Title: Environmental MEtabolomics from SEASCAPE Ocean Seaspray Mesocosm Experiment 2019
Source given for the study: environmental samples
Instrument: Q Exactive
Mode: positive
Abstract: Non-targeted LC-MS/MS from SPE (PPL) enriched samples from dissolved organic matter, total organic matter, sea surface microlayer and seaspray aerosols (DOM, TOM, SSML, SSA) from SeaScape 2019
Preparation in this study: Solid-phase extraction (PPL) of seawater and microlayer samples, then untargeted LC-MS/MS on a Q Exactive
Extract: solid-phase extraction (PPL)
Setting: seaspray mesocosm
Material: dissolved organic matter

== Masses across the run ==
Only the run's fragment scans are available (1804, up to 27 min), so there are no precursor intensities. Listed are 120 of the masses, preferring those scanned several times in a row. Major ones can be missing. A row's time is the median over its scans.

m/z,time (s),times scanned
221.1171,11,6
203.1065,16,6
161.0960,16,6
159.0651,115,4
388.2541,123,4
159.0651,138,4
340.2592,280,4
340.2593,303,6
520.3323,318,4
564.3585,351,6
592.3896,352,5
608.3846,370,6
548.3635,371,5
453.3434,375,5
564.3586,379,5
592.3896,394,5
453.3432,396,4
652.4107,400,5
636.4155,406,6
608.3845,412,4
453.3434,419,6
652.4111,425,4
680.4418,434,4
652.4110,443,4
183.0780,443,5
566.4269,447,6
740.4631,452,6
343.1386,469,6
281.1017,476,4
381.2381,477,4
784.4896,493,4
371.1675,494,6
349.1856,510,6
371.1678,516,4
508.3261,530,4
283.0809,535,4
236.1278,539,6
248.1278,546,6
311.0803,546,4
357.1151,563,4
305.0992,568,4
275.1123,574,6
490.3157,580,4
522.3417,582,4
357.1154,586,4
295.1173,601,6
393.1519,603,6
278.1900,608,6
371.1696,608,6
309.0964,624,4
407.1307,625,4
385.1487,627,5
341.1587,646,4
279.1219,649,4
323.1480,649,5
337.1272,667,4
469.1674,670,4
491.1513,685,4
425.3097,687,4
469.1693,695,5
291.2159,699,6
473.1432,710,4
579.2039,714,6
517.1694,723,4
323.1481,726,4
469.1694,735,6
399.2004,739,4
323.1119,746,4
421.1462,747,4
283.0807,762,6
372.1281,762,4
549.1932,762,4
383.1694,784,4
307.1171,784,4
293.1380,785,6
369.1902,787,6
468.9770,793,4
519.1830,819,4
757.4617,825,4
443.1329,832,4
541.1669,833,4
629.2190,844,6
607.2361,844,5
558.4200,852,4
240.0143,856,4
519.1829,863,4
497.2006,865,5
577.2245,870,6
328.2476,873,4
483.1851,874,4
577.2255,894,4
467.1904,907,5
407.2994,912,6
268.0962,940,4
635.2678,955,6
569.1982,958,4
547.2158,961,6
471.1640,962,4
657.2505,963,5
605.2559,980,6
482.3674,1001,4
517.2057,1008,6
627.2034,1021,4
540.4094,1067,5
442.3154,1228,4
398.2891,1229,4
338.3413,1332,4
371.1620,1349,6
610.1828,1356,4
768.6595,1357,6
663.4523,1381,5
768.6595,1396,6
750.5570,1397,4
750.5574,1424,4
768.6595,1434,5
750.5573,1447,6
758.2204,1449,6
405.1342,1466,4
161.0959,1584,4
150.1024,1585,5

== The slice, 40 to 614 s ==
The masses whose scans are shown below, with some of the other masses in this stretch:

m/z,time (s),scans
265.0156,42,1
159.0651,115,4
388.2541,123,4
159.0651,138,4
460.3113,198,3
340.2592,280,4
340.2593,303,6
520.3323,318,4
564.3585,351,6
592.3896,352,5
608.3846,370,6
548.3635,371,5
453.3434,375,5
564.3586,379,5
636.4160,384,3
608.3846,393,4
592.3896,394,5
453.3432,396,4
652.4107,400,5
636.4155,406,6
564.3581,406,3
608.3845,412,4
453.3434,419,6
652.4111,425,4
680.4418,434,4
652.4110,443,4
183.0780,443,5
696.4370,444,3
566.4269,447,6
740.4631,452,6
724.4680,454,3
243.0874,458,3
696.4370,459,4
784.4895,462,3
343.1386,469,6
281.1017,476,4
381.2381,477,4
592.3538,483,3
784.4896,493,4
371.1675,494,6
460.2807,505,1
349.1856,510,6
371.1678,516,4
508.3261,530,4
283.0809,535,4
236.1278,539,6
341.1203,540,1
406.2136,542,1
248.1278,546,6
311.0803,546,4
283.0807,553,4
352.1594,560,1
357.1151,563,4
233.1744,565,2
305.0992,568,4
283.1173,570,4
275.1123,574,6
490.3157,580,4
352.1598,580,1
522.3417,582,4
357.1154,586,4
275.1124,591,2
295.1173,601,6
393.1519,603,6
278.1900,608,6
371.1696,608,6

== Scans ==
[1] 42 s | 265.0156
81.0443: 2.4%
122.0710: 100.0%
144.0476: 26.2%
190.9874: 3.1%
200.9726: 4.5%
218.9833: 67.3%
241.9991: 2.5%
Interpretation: Likely inorganic or metal-containing ion. A better scan would help confirm this. (p = 0.77)

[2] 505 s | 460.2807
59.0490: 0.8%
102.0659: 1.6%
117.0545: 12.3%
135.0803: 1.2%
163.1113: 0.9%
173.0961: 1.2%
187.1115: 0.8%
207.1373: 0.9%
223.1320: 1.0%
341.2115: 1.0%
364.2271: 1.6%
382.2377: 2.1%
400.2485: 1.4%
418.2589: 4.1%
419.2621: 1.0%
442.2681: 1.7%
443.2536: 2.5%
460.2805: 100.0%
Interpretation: Assigned product ions: 443.2536 C25H35N2O5+, 418.2589 C24H36NO5+, 117.0545 C5H9O3+. The ion is C25H38N3O5+. (p = 0.97)

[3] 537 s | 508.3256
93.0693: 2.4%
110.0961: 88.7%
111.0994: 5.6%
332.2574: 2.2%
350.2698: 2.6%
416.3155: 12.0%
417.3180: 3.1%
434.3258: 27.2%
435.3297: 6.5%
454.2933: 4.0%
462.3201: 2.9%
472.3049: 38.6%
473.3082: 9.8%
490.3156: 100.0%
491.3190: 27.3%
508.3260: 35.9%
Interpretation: Assigned ions: 490.3156 C28H44NO6+, 472.3049 C28H42NO5+, 110.0961 C7H12N+. Ion C28H46NO7+, likely [M+H]+ of C28H45NO7; structure open. (p = 0.80)

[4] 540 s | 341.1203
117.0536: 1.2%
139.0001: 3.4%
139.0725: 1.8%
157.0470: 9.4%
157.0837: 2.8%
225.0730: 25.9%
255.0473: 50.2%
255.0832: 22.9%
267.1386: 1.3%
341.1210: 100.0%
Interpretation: Assigned ions: 255.0832 C10H16NaO6+, 255.0473 C9H12NaO7+, 225.0730 C9H14NaO5+, 157.0837 C6H14NaO3+, 157.0470 C5H10NaO4+, 139.0001 C4H4NaO4+. Ion C14H22NaO8+, likely [M+Na]+ of C14H22O8; structure open. (p = 0.99)

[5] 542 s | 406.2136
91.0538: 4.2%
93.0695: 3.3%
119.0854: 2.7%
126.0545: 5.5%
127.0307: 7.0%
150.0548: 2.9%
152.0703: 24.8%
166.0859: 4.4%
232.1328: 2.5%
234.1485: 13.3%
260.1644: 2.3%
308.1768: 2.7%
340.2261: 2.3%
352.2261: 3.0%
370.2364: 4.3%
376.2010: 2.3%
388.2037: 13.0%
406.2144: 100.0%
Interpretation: Formula candidates: C22H33NO4P+ 0.51. If right, neutral C22H32NO4P, [M+H]+. Under C22H33NO4P+: fragments: 388.2037 C22H31NO3P+, 119.0854 C9H11+, 93.0695 C7H9+, 91.0538 C7H7+. Precursor loses H2O to 388.2037.

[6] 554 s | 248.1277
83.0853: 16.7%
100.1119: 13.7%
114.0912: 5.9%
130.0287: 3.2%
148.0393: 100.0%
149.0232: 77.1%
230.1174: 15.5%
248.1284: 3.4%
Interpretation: Peaks explained: 230.1174 C14H16NO2+, 149.0232 C8H5O3+, 148.0393 C8H6NO2+, 83.0853 C6H11+. Likely 2-(cyclohexylcarbamoyl)benzoic acid, O=C(O)c1ccccc1C(=O)NC1CCCCC1 (C14H17NO3, [M+H]+). (p = 0.76). Class: Benzene and substituted derivatives.
Chance of each structure for C14H17NO3 [M+H]+:
- 2-(cyclohexylcarbamoyl)benzoic acid, O=C(O)c1ccccc1C(=O)NC1CCCCC1 0.76
- not listed 0.24

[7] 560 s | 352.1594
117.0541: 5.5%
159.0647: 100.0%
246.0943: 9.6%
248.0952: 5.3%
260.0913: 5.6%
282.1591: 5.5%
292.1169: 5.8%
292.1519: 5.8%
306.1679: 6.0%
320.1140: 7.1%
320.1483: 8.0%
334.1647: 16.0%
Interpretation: Assigned product ions: 159.0647 C7H11O4+, 117.0541 C5H9O3+. The ion is C14H26NO9+. (p = 0.98).
Chance of each structure for C14H22O9 [M+NH4]+:
- [2-acetyloxy-3-(2,3-diacetyloxypropoxy)propyl] acetate, CC(=O)OCC(COCC(COC(C)=O)OC(C)=O)OC(C)=O 0.24
- CC(=O)OCC(COC(C)=O)OC(COC(C)=O)COC(C)=O 0.14
- CC(=O)OCC(COC(C)=O)OCC(COC(C)=O)OC(C)=O 0.04
- not listed 0.58

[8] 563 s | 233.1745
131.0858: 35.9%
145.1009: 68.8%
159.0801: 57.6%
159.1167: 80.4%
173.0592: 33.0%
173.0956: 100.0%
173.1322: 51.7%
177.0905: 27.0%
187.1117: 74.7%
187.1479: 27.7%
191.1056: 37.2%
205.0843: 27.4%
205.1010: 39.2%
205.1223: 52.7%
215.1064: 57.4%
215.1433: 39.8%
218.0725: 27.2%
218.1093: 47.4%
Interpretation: Not annotated.

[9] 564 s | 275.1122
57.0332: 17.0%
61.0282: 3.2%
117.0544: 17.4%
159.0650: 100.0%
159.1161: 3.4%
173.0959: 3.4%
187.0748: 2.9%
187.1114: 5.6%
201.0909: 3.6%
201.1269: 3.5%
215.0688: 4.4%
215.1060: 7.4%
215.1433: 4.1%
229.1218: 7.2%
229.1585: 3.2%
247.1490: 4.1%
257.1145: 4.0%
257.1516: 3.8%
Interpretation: Peaks explained: 159.0650 C7H11O4+, 117.0544 C5H9O3+. Best ion formula, uncertain: C12H19O7+. (p = 0.57).
Chance of each structure for C12H18O7 [M+H]+:
- 2,3-diacetyloxypropyl 4-oxopentanoate, CC(=O)CCC(=O)OCC(COC(C)=O)OC(C)=O 0.09
- CC(=O)CCC(=O)OC(COC(C)=O)COC(C)=O (in silico) 0.08
- not listed 0.83

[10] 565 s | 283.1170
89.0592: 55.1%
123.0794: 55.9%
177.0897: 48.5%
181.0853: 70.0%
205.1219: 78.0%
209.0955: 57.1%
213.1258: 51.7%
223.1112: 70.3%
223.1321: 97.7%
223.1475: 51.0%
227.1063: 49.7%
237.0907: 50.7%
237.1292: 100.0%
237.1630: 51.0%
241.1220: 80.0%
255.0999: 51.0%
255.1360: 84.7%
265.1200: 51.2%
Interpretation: Best ion formula, uncertain: C14H19O6+. A better scan would help confirm this.

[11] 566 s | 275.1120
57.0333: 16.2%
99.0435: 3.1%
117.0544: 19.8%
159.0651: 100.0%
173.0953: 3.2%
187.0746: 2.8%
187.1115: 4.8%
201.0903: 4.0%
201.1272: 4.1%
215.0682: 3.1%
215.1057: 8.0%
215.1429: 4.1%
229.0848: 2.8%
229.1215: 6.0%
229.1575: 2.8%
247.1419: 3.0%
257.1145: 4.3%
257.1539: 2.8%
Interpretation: Fragment formulas: 159.0651 C7H11O4+, 117.0544 C5H9O3+, 57.0333 C3H5O+. Best ion formula, uncertain: C12H19O7+. (p = 0.57).
Chance of each structure for C12H18O7 [M+H]+:
- 2,3-diacetyloxypropyl 4-oxopentanoate, CC(=O)CCC(=O)OCC(COC(C)=O)OC(C)=O 0.09
- CC(=O)CCC(=O)OC(COC(C)=O)COC(C)=O (in silico) 0.08
- not listed 0.83

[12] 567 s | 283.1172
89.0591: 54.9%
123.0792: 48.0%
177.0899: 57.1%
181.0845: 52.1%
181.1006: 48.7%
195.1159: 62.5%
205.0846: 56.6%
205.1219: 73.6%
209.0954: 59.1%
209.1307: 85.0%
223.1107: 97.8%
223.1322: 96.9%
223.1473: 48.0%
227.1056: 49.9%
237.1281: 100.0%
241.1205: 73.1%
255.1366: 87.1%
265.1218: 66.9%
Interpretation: Best ion formula, uncertain: C14H19O6+. A better scan would help confirm this.

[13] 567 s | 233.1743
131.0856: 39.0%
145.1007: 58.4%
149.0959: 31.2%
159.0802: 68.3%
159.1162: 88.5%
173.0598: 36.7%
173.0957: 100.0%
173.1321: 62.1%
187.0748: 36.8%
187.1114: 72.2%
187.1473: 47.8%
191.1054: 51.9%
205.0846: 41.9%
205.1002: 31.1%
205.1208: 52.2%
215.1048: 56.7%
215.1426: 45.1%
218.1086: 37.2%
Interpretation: Unknown.

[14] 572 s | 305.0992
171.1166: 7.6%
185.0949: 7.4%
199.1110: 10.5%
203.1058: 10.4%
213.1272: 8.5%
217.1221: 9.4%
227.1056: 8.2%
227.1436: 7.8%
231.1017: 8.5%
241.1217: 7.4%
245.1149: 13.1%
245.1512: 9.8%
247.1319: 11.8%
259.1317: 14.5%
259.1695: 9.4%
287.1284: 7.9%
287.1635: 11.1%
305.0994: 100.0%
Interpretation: Best ion formula, uncertain: C14H18NaO6+. A better scan would help confirm this. (p = 0.86)

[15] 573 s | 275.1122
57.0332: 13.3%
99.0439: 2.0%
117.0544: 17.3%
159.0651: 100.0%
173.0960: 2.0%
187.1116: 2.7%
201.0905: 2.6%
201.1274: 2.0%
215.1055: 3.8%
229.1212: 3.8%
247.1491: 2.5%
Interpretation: Fragments: 159.0651 C7H11O4+, 117.0544 C5H9O3+, 57.0332 C3H5O+. Best ion formula, uncertain: C12H19O7+. (p = 0.57).
Chance of each structure for C12H18O7 [M+H]+:
- 2,3-diacetyloxypropyl 4-oxopentanoate, CC(=O)CCC(=O)OCC(COC(C)=O)OC(C)=O 0.09
- CC(=O)CCC(=O)OC(COC(C)=O)COC(C)=O (in silico) 0.08
- not listed 0.83

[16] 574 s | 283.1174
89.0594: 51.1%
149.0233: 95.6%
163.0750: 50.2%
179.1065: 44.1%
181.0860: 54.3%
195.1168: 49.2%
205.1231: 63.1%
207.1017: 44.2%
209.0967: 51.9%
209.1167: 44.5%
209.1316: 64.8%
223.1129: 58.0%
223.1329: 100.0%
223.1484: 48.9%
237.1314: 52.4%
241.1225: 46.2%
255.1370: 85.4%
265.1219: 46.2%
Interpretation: Peaks explained: 181.0860 C10H13O3+, 163.0750 C10H11O2+, 149.0233 C8H5O3+, 89.0594 C4H9O2+. Best ion formula, uncertain: C14H19O6+. (p = 0.78)

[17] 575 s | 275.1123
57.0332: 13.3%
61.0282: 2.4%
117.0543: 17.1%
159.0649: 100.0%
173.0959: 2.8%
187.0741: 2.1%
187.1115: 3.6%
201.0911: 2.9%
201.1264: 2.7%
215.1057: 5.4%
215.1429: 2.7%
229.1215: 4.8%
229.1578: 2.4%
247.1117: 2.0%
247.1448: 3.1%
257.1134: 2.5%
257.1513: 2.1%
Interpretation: Assigned product ions: 159.0649 C7H11O4+, 117.0543 C5H9O3+. Best ion formula, uncertain: C12H19O7+. (p = 0.57).
Chance of each structure for C12H18O7 [M+H]+:
- 2,3-diacetyloxypropyl 4-oxopentanoate, CC(=O)CCC(=O)OCC(COC(C)=O)OC(C)=O 0.09
- CC(=O)CCC(=O)OC(COC(C)=O)COC(C)=O (in silico) 0.08
- not listed 0.83

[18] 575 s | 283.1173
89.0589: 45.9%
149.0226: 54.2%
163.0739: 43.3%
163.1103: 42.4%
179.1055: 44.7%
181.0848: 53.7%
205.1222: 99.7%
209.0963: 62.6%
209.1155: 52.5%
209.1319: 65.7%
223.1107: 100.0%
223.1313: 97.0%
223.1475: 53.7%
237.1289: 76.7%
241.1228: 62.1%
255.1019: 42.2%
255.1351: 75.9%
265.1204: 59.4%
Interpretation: Best ion formula, uncertain: C14H19O6+. A better scan would help confirm this.

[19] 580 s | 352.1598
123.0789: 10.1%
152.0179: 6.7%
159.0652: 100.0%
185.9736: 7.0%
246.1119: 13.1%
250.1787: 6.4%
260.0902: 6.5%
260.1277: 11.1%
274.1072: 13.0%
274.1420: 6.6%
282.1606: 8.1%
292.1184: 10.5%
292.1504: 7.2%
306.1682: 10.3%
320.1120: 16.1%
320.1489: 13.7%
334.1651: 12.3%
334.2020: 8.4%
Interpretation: The ion is C14H26NO9+. A better scan would help confirm this.

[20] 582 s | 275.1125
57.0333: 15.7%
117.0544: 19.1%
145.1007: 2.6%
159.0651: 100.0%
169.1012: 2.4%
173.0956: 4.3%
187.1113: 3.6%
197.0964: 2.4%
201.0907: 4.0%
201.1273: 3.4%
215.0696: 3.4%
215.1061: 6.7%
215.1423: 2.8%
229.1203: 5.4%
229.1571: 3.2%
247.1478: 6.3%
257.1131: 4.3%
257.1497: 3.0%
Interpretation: Fragment formulas: 159.0651 C7H11O4+, 117.0544 C5H9O3+, 57.0333 C3H5O+. Best ion formula, uncertain: C12H19O7+. (p = 0.57).
Chance of each structure for C12H18O7 [M+H]+:
- 2,3-diacetyloxypropyl 4-oxopentanoate, CC(=O)CCC(=O)OCC(COC(C)=O)OC(C)=O 0.09
- CC(=O)CCC(=O)OC(COC(C)=O)COC(C)=O (in silico) 0.08
- not listed 0.83

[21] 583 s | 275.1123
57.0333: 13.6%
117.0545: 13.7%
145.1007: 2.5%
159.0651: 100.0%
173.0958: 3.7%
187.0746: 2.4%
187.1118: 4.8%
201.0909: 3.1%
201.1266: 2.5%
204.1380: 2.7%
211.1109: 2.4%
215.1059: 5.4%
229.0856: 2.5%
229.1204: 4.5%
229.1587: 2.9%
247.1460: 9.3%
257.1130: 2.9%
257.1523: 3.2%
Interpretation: Fragment formulas: 159.0651 C7H11O4+, 117.0545 C5H9O3+, 57.0333 C3H5O+. Best ion formula, uncertain: C12H19O7+. (p = 0.57).
Chance of each structure for C12H18O7 [M+H]+:
- 2,3-diacetyloxypropyl 4-oxopentanoate, CC(=O)CCC(=O)OCC(COC(C)=O)OC(C)=O 0.09
- CC(=O)CCC(=O)OC(COC(C)=O)COC(C)=O (in silico) 0.08
- not listed 0.83

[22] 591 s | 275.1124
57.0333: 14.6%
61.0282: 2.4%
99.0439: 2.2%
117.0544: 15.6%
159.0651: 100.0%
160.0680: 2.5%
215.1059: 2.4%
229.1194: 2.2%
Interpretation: Fragment formulas: 159.0651 C7H11O4+, 117.0544 C5H9O3+. Best ion formula, uncertain: C12H19O7+. (p = 0.57).
Chance of each structure for C12H18O7 [M+H]+:
- 2,3-diacetyloxypropyl 4-oxopentanoate, CC(=O)CCC(=O)OCC(COC(C)=O)OC(C)=O 0.09
- CC(=O)CCC(=O)OC(COC(C)=O)COC(C)=O (in silico) 0.08
- not listed 0.83

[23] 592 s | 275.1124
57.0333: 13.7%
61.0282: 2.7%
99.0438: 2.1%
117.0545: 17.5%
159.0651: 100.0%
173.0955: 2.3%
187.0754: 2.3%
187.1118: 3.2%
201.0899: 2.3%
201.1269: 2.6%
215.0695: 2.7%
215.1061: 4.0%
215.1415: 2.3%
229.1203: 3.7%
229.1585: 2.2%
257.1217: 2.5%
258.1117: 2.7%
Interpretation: Assigned ions: 159.0651 C7H11O4+, 117.0545 C5H9O3+, 57.0333 C3H5O+. Best ion formula, uncertain: C12H19O7+. (p = 0.57).
Chance of each structure for C12H18O7 [M+H]+:
- 2,3-diacetyloxypropyl 4-oxopentanoate, CC(=O)CCC(=O)OCC(COC(C)=O)OC(C)=O 0.09
- CC(=O)CCC(=O)OC(COC(C)=O)COC(C)=O (in silico) 0.08
- not listed 0.83

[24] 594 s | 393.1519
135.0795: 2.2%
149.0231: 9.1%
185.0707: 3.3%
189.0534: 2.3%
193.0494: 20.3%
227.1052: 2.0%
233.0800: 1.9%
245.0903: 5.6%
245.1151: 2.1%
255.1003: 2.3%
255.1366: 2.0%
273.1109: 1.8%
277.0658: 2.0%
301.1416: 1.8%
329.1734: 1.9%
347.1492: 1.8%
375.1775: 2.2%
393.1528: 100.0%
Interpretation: Ion C18H26NaO8+, likely [M+Na]+ of C18H26O8; structure open. A better scan would help confirm this. (p = 0.82)

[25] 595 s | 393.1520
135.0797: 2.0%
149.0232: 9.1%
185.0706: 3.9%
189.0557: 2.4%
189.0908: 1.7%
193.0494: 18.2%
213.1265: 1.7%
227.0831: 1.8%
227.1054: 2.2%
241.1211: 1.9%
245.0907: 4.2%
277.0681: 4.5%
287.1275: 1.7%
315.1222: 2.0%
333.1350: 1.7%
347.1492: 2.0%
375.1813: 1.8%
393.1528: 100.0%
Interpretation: Ion C18H26NaO8+, likely [M+Na]+ of C18H26O8; structure open. A better scan would help confirm this. (p = 0.82)

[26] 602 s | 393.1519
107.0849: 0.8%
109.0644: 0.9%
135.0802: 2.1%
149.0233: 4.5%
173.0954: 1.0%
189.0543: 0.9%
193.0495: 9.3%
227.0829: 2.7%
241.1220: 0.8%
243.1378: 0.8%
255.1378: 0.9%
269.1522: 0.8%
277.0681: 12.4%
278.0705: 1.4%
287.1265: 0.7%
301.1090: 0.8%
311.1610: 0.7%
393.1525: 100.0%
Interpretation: Fragments: 277.0681 C12H14NaO6+, 193.0495 C10H9O4+, 149.0233 C8H5O3+. Best ion formula, uncertain: C18H26NaO8+. (p = 0.51)

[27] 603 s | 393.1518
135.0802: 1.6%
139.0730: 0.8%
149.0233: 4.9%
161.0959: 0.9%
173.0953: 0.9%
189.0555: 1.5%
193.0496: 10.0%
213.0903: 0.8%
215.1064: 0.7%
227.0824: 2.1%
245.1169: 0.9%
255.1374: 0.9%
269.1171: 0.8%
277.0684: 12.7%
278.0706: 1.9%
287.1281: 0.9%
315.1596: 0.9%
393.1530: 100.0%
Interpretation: Peaks explained: 277.0684 C12H14NaO6+, 255.1374 C17H19O2+, 245.1169 C15H17O3+, 193.0496 C10H9O4+, 149.0233 C8H5O3+, 135.0802 C9H11O+. Best ion formula, uncertain: C18H26NaO8+. (p = 0.51)

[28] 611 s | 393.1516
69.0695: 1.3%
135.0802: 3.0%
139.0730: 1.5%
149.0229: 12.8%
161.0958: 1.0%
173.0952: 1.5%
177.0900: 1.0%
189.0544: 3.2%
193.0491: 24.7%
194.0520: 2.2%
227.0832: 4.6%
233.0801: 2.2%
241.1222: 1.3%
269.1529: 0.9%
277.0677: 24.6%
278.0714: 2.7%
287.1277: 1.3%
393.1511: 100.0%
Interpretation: Peaks explained: 277.0677 C12H14NaO6+, 233.0801 C13H13O4+, 193.0491 C10H9O4+, 189.0544 C11H9O3+, 149.0229 C8H5O3+, 135.0802 C9H11O+. Best ion formula, uncertain: C18H26NaO8+. (p = 0.51)

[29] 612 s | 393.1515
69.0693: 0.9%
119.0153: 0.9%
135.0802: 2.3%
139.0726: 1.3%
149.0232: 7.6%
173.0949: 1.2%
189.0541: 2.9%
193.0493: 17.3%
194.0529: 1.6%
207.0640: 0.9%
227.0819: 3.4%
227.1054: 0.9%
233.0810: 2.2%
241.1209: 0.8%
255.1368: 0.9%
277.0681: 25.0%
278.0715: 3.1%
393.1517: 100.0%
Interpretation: Fragments: 277.0681 C12H14NaO6+, 193.0493 C10H9O4+, 189.0541 C11H9O3+, 149.0232 C8H5O3+. Best ion formula, uncertain: C18H26NaO8+. (p = 0.51)

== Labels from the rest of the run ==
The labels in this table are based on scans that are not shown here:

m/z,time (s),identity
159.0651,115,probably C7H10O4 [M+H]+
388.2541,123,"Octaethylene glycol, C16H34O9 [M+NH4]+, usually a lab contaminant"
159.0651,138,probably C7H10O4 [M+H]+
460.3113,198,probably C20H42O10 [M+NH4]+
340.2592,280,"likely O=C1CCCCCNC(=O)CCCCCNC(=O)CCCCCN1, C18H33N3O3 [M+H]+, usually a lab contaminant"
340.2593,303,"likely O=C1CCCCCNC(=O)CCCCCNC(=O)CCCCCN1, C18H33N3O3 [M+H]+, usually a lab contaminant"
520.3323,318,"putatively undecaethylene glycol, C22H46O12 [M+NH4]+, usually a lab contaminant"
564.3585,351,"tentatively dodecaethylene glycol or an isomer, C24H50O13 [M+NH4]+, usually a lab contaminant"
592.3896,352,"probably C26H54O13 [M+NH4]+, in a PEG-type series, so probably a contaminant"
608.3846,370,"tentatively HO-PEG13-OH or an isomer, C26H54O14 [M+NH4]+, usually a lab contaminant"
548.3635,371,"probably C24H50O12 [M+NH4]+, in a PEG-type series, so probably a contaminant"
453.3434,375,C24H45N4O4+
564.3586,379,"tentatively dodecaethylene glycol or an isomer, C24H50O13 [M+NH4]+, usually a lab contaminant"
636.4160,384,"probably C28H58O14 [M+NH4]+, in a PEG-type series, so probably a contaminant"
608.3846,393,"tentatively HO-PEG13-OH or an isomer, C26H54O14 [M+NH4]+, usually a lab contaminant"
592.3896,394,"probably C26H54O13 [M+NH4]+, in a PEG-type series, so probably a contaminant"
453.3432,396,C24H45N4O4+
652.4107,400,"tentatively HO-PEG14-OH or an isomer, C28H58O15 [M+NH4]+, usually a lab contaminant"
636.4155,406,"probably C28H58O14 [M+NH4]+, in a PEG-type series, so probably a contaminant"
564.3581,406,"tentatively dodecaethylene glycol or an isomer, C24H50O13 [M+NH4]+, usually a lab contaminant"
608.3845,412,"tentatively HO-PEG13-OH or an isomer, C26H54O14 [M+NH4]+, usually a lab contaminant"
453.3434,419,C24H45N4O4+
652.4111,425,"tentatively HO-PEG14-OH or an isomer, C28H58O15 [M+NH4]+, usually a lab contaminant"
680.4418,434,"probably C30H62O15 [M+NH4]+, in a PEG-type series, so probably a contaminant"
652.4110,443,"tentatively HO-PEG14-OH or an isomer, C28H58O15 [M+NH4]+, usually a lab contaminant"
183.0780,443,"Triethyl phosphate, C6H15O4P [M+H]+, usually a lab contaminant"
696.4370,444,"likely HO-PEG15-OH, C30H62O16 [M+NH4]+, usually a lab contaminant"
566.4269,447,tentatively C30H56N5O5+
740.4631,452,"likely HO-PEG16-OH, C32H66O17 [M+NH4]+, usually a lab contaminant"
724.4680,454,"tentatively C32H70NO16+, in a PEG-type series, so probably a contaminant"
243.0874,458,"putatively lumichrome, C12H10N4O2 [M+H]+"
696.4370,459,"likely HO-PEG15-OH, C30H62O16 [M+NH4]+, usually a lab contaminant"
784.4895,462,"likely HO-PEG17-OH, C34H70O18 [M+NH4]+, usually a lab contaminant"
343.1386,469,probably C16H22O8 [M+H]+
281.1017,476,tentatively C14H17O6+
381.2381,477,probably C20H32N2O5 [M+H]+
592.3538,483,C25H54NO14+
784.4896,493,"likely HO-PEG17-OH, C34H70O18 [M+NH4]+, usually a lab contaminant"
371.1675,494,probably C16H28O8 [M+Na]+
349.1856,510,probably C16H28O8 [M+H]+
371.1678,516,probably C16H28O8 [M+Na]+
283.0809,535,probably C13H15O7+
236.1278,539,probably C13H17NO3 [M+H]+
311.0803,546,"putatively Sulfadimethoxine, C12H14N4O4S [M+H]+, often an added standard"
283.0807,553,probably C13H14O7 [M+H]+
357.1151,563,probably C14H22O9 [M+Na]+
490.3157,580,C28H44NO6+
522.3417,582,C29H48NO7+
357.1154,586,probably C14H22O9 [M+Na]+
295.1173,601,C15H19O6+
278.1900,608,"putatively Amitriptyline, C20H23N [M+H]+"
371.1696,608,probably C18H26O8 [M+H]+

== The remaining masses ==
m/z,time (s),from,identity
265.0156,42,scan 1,probably an inorganic or metal-containing ion
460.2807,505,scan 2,C25H38N3O5+
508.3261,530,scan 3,probably C28H45NO7 [M+H]+
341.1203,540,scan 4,probably C14H22O8 [M+Na]+
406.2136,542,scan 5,not assigned
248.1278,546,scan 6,"likely 2-(cyclohexylcarbamoyl)benzoic acid, C14H17NO3 [M+H]+"
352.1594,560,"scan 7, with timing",probably [M+NH4]+ of the molecule that gives 357.1151 (C14H22O9)
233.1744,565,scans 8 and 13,not assigned
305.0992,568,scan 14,tentatively C14H18NaO6+
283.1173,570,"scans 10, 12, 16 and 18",tentatively C14H19O6+
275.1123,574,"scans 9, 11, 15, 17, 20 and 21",tentatively C12H19O7+
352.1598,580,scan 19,probably C14H26NO9+
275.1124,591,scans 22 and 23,tentatively C12H19O7+
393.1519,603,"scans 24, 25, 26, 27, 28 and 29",probably C18H26O8 [M+Na]+

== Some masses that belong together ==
- At 563 s, 2 masses probably come from one molecule, C14H22O9: 357.1151 [M+Na]+ and 352.1594 [M+NH4]+.